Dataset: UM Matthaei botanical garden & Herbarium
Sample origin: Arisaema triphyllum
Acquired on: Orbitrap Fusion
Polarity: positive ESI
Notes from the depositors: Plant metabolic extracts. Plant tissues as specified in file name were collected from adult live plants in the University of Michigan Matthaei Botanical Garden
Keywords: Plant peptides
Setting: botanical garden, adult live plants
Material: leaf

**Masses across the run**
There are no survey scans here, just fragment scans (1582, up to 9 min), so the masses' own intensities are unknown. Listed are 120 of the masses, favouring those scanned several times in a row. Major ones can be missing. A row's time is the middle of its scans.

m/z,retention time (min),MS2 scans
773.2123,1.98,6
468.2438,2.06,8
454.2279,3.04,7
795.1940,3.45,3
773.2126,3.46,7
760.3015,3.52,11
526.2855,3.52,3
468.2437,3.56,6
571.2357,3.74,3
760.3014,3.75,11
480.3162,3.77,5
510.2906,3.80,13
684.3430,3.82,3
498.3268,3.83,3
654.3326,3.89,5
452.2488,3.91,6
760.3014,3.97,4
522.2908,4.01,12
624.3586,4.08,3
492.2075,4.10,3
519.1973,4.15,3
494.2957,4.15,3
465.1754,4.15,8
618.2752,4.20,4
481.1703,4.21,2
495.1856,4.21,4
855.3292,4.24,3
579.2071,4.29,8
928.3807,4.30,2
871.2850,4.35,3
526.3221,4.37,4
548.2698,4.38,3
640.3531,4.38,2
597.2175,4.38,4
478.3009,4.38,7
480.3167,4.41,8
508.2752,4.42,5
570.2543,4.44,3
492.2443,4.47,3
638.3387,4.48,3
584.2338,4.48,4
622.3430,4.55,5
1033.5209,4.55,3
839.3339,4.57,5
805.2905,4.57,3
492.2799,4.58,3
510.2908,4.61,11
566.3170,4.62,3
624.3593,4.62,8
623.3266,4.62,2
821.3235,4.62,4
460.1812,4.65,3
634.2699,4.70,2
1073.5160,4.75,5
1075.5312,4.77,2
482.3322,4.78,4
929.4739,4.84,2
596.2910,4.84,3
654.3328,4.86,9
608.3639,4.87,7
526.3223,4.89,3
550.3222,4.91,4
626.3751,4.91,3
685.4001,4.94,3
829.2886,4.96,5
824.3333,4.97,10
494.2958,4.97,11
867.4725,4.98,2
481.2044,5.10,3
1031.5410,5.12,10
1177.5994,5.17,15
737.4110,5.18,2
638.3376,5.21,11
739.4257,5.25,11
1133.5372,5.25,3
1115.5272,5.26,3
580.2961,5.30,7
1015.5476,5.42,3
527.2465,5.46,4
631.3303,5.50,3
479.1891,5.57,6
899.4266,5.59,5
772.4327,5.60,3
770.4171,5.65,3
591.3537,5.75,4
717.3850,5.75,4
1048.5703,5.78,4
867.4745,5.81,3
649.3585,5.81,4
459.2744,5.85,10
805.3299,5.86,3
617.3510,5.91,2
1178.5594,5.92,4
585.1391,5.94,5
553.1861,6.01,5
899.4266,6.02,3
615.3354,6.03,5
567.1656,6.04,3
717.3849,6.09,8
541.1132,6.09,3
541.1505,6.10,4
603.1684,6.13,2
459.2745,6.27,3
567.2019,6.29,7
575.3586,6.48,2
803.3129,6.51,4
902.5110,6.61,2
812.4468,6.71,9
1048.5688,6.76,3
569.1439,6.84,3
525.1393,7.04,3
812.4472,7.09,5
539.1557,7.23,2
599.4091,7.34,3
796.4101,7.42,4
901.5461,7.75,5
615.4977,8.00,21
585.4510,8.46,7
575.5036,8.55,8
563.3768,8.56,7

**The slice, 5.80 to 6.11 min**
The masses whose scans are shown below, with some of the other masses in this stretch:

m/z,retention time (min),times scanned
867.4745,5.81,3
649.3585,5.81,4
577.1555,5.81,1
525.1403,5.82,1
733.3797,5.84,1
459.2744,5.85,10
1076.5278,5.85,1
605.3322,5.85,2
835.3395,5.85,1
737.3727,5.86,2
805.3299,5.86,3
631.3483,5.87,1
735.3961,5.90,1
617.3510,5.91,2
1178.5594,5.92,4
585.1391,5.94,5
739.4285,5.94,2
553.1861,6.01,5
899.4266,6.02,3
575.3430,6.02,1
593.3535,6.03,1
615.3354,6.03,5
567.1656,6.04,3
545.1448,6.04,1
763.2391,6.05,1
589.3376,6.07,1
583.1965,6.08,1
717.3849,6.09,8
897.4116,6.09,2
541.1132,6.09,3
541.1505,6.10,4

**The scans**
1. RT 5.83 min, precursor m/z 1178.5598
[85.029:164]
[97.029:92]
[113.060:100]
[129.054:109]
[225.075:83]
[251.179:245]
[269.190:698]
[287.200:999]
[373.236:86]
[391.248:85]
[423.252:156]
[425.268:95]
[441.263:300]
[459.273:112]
Ion C55H88NO26+, likely [M+NH4]+ of C55H84O26; structure open. A better scan would help confirm this. (p = 0.91).
Fragment ions:
- 85.029: C4H5O2+
- 97.029: C5H5O2+
- 113.060: C6H9O2+
- 129.054: C6H9O3+
- 225.075: C11H13O5+
- 251.179: C19H23+
- 269.190: C19H25O+
- 287.200: C19H27O2+
- 373.236: C23H33O4+
- 391.248: C23H35O5+
- 423.252: C27H35O4+
- 425.268: C27H37O4+
- 441.263: C27H37O5+
- 459.273: C27H39O6+

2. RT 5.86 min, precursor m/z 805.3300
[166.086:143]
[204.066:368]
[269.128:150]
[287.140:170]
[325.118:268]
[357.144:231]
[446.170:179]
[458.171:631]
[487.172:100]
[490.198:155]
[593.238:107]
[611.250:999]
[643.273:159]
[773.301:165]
[M+H]+, C41H48N4O13, C=CC1=C(C)C(=Cc2[nH]c(C3c4[nH]c(Cc5[nH]c(C=O)c(C)c5CCOC5OC(CO)C(O)C(O)C5O)c(C)c4C(=O)C3C(=O)OC)c(CCC(=O)O)c2C)NC1=O, Ep-PxB-5 [level 2] A positional isomer or stereoisomer could give the same spectrum.
Fragment ions:
- 166.086: C9H12NO2+
- 204.066: C11H10NO3+
- 269.128: C16H17N2O2+
- 287.140: C16H19N2O3+
- 325.118: C18H17N2O4+
- 357.144: C19H21N2O5+
- 446.170: C25H24N3O5+
- 458.171: C26H24N3O5+
- 487.172: C24H27N2O9+
- 490.198: C27H28N3O6+
- 643.273: C34H43O12+
- 773.301: C40H45N4O12+ (loss of CH4O)

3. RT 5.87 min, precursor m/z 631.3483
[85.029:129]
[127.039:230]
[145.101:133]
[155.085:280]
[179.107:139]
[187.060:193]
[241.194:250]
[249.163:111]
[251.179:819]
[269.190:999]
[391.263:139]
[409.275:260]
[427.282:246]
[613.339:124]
Ion formula C35H51O10+; adduct and structure open. (p = 0.99). Class: Steroids and steroid derivatives.
Fragment ions:
- 85.029: C4H5O2+
- 127.039: C6H7O3+
- 145.101: C11H13+
- 155.085: C12H11+
- 179.107: C11H15O2+
- 187.060: C8H11O5+
- 241.194: C18H25+
- 249.163: C19H21+
- 251.179: C19H23+
- 269.190: C19H25O+
- 391.263: C27H35O2+
- 409.275: C27H37O3+
- 613.339: C35H49O9+ (loss of H2O)

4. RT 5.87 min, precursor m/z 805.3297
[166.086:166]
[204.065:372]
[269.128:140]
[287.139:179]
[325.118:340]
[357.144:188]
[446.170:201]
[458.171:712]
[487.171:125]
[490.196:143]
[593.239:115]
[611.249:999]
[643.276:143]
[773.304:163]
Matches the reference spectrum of Ep-PxB-5. Formula C41H48N4O13, ion [M+H]+, structure C=CC1=C(C)C(=Cc2[nH]c(C3c4[nH]c(Cc5[nH]c(C=O)c(C)c5CCOC5OC(CO)C(O)C(O)C5O)c(C)c4C(=O)C3C(=O)OC)c(CCC(=O)O)c2C)NC1=O. Regioisomers cannot be ruled out by MS2.
Fragment ions:
- 166.086: C9H12NO2+
- 204.065: C11H10NO3+
- 269.128: C16H17N2O2+
- 287.139: C16H19N2O3+
- 325.118: C18H17N2O4+
- 357.144: C19H21N2O5+
- 446.170: C25H24N3O5+
- 458.171: C26H24N3O5+
- 487.171: C24H27N2O9+
- 490.196: C27H28N3O6+
- 643.276: C35H39N4O8+
- 773.304: C40H45N4O12+ (loss of CH4O)

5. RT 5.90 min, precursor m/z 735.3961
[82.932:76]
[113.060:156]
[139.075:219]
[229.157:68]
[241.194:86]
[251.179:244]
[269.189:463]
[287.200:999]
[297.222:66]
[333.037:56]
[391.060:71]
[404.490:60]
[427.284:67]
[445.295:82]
Ion formula probably C39H59O13+. (p = 0.64).
Fragment ions:
- 113.060: C6H9O2+
- 139.075: C8H11O2+
- 251.179: C19H23+
- 269.189: C19H25O+
- 287.200: C19H27O2+
- 297.222: C21H29O+
- 427.284: C27H39O4+
- 445.295: C27H41O5+

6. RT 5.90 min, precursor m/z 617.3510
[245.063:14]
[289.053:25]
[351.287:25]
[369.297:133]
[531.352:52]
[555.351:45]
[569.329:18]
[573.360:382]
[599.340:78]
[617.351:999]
Ion C29H54NaO12+, likely [M+Na]+ of C29H54O12; structure open. (p = 0.75).
Fragment ions:
- 289.053: C9H14NaO9+
- 351.287: C20H40NaO3+
- 369.297: C20H42NaO4+
- 555.351: C28H52NaO9+ (loss of CH2O3)
- 569.329: C28H50NaO10+ (loss of CH4O2)
- 573.360: C28H54NaO10+ (loss of CO2)
- 599.340: C29H52NaO11+ (loss of H2O)
- 617.351: C29H54NaO12+ (precursor)

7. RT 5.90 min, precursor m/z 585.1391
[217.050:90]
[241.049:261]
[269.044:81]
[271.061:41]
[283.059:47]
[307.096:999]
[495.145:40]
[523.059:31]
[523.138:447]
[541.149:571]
Losses from the precursor: CO2 to 541.149. Tentative formulas, best first: C32H25O11+ 0.77; C20H29N2O18+ 0.14. If right, neutral C32H24O11, [M+H]+. If C32H25O11+: peaks explained: 541.149 C31H25O9+, 523.138 C31H23O8+, 307.096 C19H15O4+, 283.059 C16H11O5+, 271.061 C15H11O5+, 269.044 C15H9O5+, 241.049 C14H9O4+, 217.050 C12H9O4+.

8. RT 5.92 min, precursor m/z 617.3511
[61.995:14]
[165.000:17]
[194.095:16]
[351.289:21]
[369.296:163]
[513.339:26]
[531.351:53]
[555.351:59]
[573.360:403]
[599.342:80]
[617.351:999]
Ion C29H54NaO12+, likely [M+Na]+ of C29H54O12; structure open. (p = 0.76).
Fragment ions:
- 351.289: C22H39O3+
- 369.296: C20H42NaO4+
- 513.339: C26H50NaO8+
- 531.351: C26H52NaO9+ (loss of C3H2O3)
- 555.351: C28H52NaO9+ (loss of CH2O3)
- 573.360: C28H54NaO10+ (loss of CO2)
- 599.342: C29H52NaO11+ (loss of H2O)
- 617.351: C29H54NaO12+ (precursor)

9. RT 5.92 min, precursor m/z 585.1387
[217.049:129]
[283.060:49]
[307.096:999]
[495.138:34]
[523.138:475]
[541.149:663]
Losses from the precursor: CO2 to 541.149.

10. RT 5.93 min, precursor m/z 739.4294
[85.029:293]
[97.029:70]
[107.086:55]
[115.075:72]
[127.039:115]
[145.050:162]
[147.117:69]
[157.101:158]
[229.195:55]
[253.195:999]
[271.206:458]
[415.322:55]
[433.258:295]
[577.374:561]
Ion C39H63O13+, likely [M+H]+ of C39H62O13; structure open. (p = 0.77). Class: Steroids and steroid derivatives.
Fragment ions:
- 85.029: C4H5O2+
- 97.029: C5H5O2+
- 107.086: C8H11+
- 115.075: C6H11O2+
- 127.039: C6H7O3+
- 145.050: C6H9O4+
- 147.117: C11H15+
- 157.101: C12H13+
- 229.195: C17H25+
- 253.195: C19H25+
- 271.206: C19H27O+
- 415.322: C27H43O3+
- 433.258: C25H37O6+
- 577.374: C33H53O8+
Candidates, with the chance of each:
- 0.09 Funkioside C, CC1CCC2(OC1)OC1CC3C4CC=C5CC(OC6OC(CO)C(OC7OC(CO)C(O)C(O)C7O)C(O)C6O)CCC5(C)C4CCC3(C)C1C2C as [M+H]+
- 0.08 CC(CCC1(O)OC2CC3C4CC=C5CC(OC6OC(CO)C(O)C(O)C6O)CCC5(C)C4CCC3(C)C2C1C)COC1OC(CO)C(O)C(O)C1O as [M+H-H2O]+
- 0.05 Melongoside F, CC1CCC2(OC1)OC1CC3C4CC=C5CC(OC6OC(CO)C(O)C(O)C6OC6OC(CO)C(O)C(O)C6O)CCC5(C)C4CCC3(C)C1C2C as [M+H]+
- 0.78 other

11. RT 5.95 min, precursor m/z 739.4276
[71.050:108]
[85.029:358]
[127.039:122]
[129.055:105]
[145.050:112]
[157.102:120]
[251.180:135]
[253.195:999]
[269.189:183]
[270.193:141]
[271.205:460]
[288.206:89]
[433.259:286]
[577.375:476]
Ion C39H63O13+, likely [M+H]+ of C39H62O13; structure open. (p = 0.74).
Fragment ions:
- 71.050: C4H7O+
- 85.029: C4H5O2+
- 127.039: C6H7O3+
- 129.055: C6H9O3+
- 145.050: C6H9O4+
- 157.102: C12H13+
- 251.180: C19H23+
- 253.195: C19H25+
- 269.189: C19H25O+
- 271.205: C19H27O+
- 433.259: C25H37O6+
- 577.375: C33H53O8+
Candidates, with the chance of each:
- 0.09 Funkioside C, CC1CCC2(OC1)OC1CC3C4CC=C5CC(OC6OC(CO)C(OC7OC(CO)C(O)C(O)C7O)C(O)C6O)CCC5(C)C4CCC3(C)C1C2C as [M+H]+
- 0.08 CC(CCC1(O)OC2CC3C4CC=C5CC(OC6OC(CO)C(O)C(O)C6O)CCC5(C)C4CCC3(C)C2C1C)COC1OC(CO)C(O)C(O)C1O as [M+H-H2O]+
- 0.05 Melongoside F, CC1CCC2(OC1)OC1CC3C4CC=C5CC(OC6OC(CO)C(O)C(O)C6OC6OC(CO)C(O)C(O)C6O)CCC5(C)C4CCC3(C)C1C2C as [M+H]+
- 0.78 other

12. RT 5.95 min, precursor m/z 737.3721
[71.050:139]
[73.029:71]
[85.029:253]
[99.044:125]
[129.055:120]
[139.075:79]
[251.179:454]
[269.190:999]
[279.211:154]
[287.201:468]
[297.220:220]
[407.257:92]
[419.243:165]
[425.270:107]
Tentative formulas, best first: C38H57O14+ 0.56. If right, neutral C38H56O14, [M+H]+. If C38H57O14+: fragments: 425.270 C27H37O4+, 419.243 C24H35O6+, 407.257 C27H35O3+, 297.220 C21H29O+, 287.201 C19H27O2+, 279.211 C21H27+, 269.190 C19H25O+, 251.179 C19H23+, 139.075 C8H11O2+, 129.055 C6H9O3+, 99.044 C5H7O2+, 85.029 C4H5O2+, 73.029 C3H5O2+, 71.050 C4H7O+.

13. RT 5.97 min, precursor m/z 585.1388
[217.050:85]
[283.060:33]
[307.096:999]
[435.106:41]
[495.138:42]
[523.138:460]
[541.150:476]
Losses from the precursor: CO2 to 541.150. Tentative formulas, best first: C32H25O11+ 0.88. If C32H25O11+: peaks explained: 541.150 C31H25O9+, 523.138 C31H23O8+, 435.106 C24H19O8+, 307.096 C19H15O4+, 217.050 C12H9O4+.

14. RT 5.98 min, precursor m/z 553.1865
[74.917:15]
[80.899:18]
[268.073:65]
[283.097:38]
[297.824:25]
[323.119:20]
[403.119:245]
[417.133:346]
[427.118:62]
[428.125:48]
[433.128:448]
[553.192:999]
Tentative formulas, best first: C33H29O8+ 0.20.

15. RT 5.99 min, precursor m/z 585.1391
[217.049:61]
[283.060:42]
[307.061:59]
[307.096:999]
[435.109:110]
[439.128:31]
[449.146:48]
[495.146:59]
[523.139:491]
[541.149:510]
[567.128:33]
Losses from the precursor: CO2 to 541.149. Tentative formulas, best first: C32H25O11+ 0.83. If right, neutral C32H24O11, [M+H]+. If C32H25O11+: peaks explained: 541.149 C31H25O9+, 523.139 C31H23O8+, 495.146 C30H23O7+, 435.109 C24H19O8+, 307.096 C19H15O4+, 307.061 C18H11O5+, 283.060 C16H11O5+, 217.049 C12H9O4+.

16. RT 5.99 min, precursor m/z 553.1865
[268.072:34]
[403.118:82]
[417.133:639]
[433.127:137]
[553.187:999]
Tentative formulas, best first: C33H29O8+ 0.21.

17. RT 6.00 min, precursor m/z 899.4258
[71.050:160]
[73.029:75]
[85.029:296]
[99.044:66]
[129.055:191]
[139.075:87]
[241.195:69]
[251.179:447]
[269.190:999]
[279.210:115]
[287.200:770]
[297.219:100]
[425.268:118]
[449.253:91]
Ion formula probably C44H67O19+. (p = 0.82).
Fragment ions:
- 71.050: C4H7O+
- 73.029: C3H5O2+
- 85.029: C4H5O2+
- 99.044: C5H7O2+
- 129.055: C6H9O3+
- 139.075: C8H11O2+
- 241.195: C18H25+
- 251.179: C19H23+
- 269.190: C19H25O+
- 279.210: C21H27+
- 287.200: C19H27O2+
- 425.268: C27H37O4+
- 449.253: C25H37O7+

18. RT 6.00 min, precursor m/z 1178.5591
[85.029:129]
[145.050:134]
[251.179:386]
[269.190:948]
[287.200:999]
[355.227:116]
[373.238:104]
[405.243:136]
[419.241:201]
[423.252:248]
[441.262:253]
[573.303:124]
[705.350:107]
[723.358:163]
Ion C55H88NO26+, likely [M+NH4]+ of C55H84O26; structure open. A better scan would help confirm this. (p = 0.92).
Fragment ions:
- 85.029: C4H5O2+
- 145.050: C6H9O4+
- 251.179: C19H23+
- 269.190: C19H25O+
- 287.200: C19H27O2+
- 355.227: C23H31O3+
- 373.238: C23H33O4+
- 405.243: C27H33O3+
- 419.241: C24H35O6+
- 423.252: C27H35O4+
- 441.262: C27H37O5+
- 705.350: C37H53O13+
- 723.358: C37H55O14+

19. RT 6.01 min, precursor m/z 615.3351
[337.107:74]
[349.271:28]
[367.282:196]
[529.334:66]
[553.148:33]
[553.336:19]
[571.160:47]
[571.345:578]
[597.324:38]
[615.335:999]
Ion C29H52NaO12+, likely [M+Na]+ of C29H52O12; structure open. (p = 0.85).
Fragment ions:
- 349.271: C20H38NaO3+
- 367.282: C20H40NaO4+
- 529.334: C26H50NaO9+ (loss of C3H2O3)
- 571.345: C28H52NaO10+ (loss of CO2)
- 597.324: C29H50NaO11+ (loss of H2O)
- 615.335: C29H52NaO12+ (precursor)

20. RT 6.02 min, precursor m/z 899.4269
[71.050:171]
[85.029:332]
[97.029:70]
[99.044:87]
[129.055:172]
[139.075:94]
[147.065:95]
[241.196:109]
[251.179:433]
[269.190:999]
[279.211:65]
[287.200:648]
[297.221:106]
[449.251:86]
Ion formula probably C44H67O19+. (p = 0.82).
Fragment ions:
- 71.050: C4H7O+
- 85.029: C4H5O2+
- 97.029: C5H5O2+
- 99.044: C5H7O2+
- 129.055: C6H9O3+
- 139.075: C8H11O2+
- 147.065: C6H11O4+
- 241.196: C18H25+
- 251.179: C19H23+
- 269.190: C19H25O+
- 279.211: C21H27+
- 287.200: C19H27O2+
- 297.221: C21H29O+

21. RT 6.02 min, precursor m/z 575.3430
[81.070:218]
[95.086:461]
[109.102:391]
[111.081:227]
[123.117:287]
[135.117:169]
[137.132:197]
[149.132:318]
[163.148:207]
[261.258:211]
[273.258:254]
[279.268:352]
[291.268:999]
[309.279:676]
Ion C29H51O11+, likely [M+H]+ of C29H50O11; structure open. (p = 0.83). Class: Prenol lipids.
Fragment ions:
- 81.070: C6H9+
- 95.086: C7H11+
- 109.102: C8H13+
- 111.081: C7H11O+
- 123.117: C9H15+
- 135.117: C10H15+
- 137.132: C10H17+
- 149.132: C11H17+
- 163.148: C12H19+
- 261.258: C19H33+
- 273.258: C20H33+
- 279.268: C19H35O+
- 291.268: C20H35O+
- 309.279: C20H37O2+

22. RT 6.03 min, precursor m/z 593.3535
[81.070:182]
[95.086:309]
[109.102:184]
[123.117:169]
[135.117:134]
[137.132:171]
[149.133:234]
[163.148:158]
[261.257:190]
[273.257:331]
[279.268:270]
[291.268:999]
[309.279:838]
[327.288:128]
Elutes with scan 19, and the two masses fit one molecule, C29H52O12, as [M+Na]+ there and [M+H]+ here. So this ion is probably C29H53O12+.
Fragment ions:
- 81.070: C6H9+
- 95.086: C7H11+
- 109.102: C8H13+
- 123.117: C9H15+
- 135.117: C10H15+
- 137.132: C10H17+
- 149.133: C11H17+
- 163.148: C12H19+
- 261.257: C19H33+
- 273.257: C20H33+
- 279.268: C19H35O+
- 291.268: C20H35O+
- 309.279: C20H37O2+
- 327.288: C20H39O3+

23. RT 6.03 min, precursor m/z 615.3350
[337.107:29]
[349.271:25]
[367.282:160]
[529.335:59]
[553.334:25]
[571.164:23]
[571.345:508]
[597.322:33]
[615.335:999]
Ion C29H52NaO12+, likely [M+Na]+ of C29H52O12; structure open. (p = 0.87).
Fragment ions:
- 349.271: C20H38NaO3+
- 367.282: C20H40NaO4+
- 529.335: C26H50NaO9+ (loss of C3H2O3)
- 553.334: C28H50NaO9+ (loss of CH2O3)
- 571.345: C28H52NaO10+ (loss of CO2)
- 597.322: C29H50NaO11+ (loss of H2O)
- 615.335: C29H52NaO12+ (precursor)

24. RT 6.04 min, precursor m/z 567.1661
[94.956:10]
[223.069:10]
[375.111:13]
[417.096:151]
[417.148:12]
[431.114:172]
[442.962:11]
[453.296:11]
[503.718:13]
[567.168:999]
Tentative formulas, best first: C28H32NaO9S+ 0.11.

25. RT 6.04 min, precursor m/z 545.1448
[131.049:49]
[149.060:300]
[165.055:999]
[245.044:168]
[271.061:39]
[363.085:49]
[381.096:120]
Ion formula probably C30H25O10+. A better scan would help confirm this. (p = 0.70).
Fragment ions:
- 131.049: C9H7O+
- 149.060: C9H9O2+
- 165.055: C9H9O3+
- 245.044: C13H9O5+
- 363.085: C21H15O6+
- 381.096: C21H17O7+

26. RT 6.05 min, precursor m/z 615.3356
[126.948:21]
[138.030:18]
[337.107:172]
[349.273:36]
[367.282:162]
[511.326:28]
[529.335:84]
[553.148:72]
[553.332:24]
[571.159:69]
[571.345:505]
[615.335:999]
Ion C29H52NaO12+, likely [M+Na]+ of C29H52O12; structure open. A better scan would help confirm this. (p = 0.81).
Fragment ions:
- 367.282: C20H40NaO4+
- 529.335: C26H50NaO9+ (loss of C3H2O3)
- 571.345: C28H52NaO10+ (loss of CO2)
- 615.335: C29H52NaO12+ (precursor)

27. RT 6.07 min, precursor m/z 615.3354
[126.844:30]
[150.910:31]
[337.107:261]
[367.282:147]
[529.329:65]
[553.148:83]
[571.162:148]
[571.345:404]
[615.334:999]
Ion formula probably C29H52NaO12+. A better scan would help confirm this.

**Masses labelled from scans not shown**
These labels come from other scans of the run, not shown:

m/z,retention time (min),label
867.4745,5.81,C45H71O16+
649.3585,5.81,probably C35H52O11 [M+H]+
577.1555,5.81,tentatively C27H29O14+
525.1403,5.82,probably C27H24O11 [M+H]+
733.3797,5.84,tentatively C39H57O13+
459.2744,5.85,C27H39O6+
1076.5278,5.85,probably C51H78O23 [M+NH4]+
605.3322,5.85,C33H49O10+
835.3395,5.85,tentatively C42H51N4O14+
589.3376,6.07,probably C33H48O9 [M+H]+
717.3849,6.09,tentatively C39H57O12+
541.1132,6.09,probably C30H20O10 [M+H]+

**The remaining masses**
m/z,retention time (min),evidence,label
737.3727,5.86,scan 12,unassigned
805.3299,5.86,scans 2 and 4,"putatively Ep-PxB-5 or an isomer, C41H48N4O13 [M+H]+"
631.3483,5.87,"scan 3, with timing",probably [M+H-H2O]+ of the molecule that gives 649.3585 (C35H52O11)
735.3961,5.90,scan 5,tentatively C39H59O13+
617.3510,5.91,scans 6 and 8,probably C29H54O12 [M+Na]+
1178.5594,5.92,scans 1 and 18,probably C55H84O26 [M+NH4]+
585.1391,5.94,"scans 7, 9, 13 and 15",unassigned
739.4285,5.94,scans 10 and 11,probably C39H62O13 [M+H]+
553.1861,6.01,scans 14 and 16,unassigned
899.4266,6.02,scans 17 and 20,tentatively C44H67O19+
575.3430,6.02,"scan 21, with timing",probably [M+H-H2O]+ of the molecule that gives 593.3535 (C29H52O12)
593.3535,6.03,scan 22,probably C29H52O12 [M+H]+
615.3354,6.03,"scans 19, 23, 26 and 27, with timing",probably [M+Na]+ of the molecule that gives 593.3535 (C29H52O12)
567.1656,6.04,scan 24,unassigned
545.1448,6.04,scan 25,tentatively C30H25O10+
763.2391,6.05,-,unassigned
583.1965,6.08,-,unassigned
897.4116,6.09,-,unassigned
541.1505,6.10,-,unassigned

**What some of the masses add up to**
- At 5.81 min, 2 masses probably come from one molecule, C35H52O11: 649.3585 [M+H]+ and 631.3483 [M+H-H2O]+.
- At 6.03 min, 3 masses probably come from one molecule, C29H52O12: 593.3535 [M+H]+, 615.3354 [M+Na]+ and 575.3430 [M+H-H2O]+.